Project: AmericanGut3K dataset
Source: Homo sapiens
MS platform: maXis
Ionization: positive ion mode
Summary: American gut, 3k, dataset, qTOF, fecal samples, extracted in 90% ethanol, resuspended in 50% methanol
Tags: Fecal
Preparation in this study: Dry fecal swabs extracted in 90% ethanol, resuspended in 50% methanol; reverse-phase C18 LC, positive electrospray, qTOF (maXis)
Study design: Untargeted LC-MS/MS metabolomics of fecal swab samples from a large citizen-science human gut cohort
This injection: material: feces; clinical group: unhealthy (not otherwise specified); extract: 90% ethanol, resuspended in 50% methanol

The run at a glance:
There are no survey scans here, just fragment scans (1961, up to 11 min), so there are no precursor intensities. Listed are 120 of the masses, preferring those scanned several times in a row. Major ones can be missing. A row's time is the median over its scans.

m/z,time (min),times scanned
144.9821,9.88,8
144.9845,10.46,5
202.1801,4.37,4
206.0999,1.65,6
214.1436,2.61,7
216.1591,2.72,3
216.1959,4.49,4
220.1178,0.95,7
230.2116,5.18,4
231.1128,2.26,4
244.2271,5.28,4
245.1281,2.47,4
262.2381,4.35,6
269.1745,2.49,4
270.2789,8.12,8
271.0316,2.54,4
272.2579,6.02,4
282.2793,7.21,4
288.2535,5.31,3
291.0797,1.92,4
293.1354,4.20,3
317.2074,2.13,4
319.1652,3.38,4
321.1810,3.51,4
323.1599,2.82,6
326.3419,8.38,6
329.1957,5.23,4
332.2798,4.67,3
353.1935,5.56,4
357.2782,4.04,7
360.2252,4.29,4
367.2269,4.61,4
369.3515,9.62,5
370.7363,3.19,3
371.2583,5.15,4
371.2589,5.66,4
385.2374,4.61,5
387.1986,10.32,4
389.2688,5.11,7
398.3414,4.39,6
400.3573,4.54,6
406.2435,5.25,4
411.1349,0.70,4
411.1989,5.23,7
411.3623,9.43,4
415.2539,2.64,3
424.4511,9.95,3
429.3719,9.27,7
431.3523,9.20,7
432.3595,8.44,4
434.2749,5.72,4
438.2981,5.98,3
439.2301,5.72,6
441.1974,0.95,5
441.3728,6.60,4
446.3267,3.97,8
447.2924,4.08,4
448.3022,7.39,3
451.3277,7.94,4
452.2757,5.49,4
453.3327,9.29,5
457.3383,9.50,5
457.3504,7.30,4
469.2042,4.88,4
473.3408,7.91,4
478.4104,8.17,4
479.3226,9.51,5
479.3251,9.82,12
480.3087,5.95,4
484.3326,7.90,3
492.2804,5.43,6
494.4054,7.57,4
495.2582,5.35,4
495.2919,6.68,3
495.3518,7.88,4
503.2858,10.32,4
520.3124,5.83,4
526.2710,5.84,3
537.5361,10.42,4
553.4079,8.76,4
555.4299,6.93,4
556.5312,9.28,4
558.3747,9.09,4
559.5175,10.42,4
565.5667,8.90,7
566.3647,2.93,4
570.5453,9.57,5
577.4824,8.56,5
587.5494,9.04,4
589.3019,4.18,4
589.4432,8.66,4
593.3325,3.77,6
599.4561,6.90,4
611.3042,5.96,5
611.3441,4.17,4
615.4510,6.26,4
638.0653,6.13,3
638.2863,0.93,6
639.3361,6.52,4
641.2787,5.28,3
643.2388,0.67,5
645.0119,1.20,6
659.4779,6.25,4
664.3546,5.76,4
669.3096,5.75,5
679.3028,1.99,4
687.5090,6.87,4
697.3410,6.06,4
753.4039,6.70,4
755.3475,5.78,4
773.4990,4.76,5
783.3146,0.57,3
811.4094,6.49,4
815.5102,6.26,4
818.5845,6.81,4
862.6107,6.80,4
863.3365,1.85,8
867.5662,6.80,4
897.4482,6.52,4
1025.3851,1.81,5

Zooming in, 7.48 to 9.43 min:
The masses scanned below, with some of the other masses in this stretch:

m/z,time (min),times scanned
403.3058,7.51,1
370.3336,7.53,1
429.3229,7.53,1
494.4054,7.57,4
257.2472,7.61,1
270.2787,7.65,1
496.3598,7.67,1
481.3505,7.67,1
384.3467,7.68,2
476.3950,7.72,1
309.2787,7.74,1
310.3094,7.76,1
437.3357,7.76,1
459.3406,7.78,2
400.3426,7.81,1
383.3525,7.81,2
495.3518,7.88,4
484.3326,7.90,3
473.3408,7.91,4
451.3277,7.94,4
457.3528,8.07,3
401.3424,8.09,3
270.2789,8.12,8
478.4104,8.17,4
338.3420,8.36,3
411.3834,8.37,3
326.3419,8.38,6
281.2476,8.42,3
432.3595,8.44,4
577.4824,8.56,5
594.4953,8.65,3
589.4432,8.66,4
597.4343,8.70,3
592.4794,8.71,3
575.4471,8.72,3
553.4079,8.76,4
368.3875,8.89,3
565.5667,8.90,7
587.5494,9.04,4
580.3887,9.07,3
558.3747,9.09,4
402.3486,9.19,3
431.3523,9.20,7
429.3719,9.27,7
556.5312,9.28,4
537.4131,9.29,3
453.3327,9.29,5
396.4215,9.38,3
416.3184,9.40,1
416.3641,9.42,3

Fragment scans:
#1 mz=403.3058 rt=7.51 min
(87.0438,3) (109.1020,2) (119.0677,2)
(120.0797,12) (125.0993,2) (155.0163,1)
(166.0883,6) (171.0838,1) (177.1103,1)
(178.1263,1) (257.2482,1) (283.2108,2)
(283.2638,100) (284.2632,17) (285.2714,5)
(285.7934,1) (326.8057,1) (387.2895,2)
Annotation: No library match. Tentative formulas, best first: C22H43O6+, score 0.30.

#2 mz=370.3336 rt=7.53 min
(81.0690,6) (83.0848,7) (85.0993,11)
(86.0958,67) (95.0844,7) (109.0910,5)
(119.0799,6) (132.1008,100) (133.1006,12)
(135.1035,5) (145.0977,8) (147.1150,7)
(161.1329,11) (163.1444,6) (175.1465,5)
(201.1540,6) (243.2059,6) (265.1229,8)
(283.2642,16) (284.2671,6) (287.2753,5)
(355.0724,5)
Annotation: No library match. Formula: undetermined. Small ions: 161.1329 C12H17+, 133.1006 C10H13+, 86.0958 C5H12N+, 83.0848 C6H11+. Commonly read as 86.0958 (leucine or isoleucine immonium), though other structures fit.

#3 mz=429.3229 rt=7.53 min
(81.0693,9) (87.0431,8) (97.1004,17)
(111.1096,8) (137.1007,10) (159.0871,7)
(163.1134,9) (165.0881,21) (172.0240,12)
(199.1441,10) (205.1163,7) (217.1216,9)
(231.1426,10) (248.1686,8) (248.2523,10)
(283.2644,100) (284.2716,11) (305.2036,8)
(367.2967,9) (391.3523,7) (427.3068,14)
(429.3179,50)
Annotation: Ion formula probably C24H45O6+. This scan alone may not settle the call.

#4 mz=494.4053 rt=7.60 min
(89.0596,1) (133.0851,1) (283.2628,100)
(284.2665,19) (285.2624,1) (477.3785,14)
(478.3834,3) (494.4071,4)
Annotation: Composition C26H56NO7+; not identified further. Much of the strong signal is not assigned to this ion.

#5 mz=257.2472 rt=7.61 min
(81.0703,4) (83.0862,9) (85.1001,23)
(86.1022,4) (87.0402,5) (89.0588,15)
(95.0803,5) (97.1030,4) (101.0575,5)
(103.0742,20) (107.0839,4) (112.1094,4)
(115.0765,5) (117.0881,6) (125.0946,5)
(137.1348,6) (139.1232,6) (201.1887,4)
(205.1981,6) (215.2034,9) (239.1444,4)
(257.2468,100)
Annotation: C16H33O2+; most likely C16H32O2 as [M+H]+. No structure assigned.

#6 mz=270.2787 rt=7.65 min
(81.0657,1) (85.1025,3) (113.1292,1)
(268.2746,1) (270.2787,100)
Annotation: Ion formula probably C17H36NO+.

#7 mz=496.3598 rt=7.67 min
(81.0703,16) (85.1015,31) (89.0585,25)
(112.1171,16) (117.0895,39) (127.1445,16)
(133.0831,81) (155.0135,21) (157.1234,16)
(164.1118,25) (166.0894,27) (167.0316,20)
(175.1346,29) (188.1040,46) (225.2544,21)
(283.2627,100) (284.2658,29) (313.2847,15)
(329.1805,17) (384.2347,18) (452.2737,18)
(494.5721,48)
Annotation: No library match. Formula: undetermined. Small ions: 85.1015 C6H13+, 81.0703 C6H9+.

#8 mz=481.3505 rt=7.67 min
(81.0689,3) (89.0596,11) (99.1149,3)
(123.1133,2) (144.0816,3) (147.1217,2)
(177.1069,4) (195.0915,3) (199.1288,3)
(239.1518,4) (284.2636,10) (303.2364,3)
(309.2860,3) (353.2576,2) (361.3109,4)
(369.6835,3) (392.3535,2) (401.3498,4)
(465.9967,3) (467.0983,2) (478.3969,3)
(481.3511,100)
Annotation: Ion formula probably C26H50NaO6+. Another ion of the same compound would help confirm this.

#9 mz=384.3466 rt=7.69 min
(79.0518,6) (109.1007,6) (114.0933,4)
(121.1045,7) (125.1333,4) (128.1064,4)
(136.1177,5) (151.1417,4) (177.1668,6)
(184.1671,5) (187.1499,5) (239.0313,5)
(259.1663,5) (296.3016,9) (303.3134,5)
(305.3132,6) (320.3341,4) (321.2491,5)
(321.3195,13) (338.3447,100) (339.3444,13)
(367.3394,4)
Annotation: Ion formula probably C23H46NO3+.

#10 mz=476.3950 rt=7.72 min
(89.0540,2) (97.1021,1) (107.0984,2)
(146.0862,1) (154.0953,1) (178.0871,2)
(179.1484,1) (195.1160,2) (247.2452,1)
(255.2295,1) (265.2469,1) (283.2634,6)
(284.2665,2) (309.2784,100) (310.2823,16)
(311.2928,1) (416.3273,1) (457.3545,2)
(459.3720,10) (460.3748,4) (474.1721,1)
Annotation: Composition C26H54NO6+; not identified further. Much of the strong signal is not assigned to this ion.

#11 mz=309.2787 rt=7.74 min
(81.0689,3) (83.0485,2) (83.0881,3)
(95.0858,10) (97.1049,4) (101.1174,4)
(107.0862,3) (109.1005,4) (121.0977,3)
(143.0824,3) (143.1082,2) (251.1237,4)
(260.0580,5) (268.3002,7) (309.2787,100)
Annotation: A weak lead: FA 20:2, C20H36O2, [M+H]+.

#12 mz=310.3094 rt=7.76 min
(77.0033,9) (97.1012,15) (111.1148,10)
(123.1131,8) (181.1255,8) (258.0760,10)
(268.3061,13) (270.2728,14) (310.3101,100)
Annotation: Composition C20H40NO+; not identified further. This scan alone may not settle the call.

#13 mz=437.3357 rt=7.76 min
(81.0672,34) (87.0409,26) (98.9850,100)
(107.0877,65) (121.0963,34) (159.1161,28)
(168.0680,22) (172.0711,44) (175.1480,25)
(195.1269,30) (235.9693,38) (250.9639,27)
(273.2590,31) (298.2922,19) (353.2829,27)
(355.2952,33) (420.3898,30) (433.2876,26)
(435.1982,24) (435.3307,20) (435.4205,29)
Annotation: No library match. Formula: undetermined. Small ions: 172.0711 C6H10N3O3+, 159.1161 C12H15+, 121.0963 C4H13N2O2+.

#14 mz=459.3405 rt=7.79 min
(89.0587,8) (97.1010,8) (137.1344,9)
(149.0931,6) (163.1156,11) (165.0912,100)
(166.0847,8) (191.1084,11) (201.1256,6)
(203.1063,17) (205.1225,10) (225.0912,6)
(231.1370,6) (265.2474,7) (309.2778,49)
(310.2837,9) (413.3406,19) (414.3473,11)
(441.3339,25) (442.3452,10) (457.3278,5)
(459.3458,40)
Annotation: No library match. Formula: undetermined. Small ions: 165.0912 C10H13O2+, 97.1010 C7H13+.

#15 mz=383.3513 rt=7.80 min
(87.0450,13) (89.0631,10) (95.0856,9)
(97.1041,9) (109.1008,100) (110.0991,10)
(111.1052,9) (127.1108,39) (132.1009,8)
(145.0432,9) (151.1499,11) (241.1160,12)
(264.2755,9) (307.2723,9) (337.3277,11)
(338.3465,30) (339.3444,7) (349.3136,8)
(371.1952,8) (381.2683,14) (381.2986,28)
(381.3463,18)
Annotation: Composition C24H47O3+; not identified further.

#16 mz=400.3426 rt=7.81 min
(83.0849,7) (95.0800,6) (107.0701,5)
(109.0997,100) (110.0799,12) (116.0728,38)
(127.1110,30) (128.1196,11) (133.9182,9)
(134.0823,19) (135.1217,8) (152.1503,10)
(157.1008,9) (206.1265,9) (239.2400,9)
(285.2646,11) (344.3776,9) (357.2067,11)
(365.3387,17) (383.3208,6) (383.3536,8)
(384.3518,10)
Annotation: Ion formula probably C23H46NO4+. Much of the strong signal is not assigned to this ion.

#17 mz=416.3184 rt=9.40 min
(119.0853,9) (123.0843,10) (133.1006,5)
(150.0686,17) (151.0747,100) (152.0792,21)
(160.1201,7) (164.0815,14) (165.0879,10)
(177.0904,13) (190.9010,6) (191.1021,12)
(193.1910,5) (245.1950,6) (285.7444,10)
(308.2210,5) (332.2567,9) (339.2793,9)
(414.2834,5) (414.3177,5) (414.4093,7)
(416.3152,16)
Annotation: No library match. Formula: undetermined. Small ions: 133.1006 C10H13+, 119.0853 C9H11+.

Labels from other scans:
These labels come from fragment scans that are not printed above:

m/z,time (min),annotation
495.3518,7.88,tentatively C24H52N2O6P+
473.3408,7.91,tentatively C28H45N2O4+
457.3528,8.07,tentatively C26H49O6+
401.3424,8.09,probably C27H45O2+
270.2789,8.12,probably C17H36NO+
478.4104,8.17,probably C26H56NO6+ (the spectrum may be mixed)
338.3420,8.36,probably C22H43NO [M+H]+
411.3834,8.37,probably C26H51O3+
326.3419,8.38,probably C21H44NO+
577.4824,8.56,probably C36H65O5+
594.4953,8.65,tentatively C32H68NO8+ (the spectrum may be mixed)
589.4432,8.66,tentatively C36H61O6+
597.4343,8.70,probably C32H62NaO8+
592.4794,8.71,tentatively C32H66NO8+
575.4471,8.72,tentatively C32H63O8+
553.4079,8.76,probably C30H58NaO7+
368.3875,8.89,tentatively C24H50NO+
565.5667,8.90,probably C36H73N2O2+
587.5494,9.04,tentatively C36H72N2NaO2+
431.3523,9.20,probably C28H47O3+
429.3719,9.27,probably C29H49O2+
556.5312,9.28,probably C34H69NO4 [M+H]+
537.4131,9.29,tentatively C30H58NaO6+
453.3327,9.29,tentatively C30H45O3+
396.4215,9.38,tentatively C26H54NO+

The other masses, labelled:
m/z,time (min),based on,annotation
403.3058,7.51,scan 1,unknown
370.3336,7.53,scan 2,unknown
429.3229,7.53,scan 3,tentatively C24H45O6+
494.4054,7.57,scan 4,probably C26H56NO7+ (the spectrum may be mixed)
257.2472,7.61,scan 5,probably C16H32O2 [M+H]+
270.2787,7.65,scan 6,tentatively C17H36NO+
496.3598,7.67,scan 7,unknown
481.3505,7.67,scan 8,tentatively C26H50NaO6+
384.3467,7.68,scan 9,tentatively C23H46NO3+
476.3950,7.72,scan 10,probably C26H54NO6+ (the spectrum may be mixed)
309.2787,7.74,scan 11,"tentatively FA 20:2, C20H36O2 [M+H]+"
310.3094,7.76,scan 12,probably C20H40NO+
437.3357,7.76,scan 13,unknown
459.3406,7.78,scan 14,unknown
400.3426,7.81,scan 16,tentatively C23H46NO4+ (the spectrum may be mixed)
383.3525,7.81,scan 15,probably C24H47O3+
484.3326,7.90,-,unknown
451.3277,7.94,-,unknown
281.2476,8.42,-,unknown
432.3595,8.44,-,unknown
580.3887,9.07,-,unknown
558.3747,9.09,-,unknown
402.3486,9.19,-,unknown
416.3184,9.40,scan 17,unknown
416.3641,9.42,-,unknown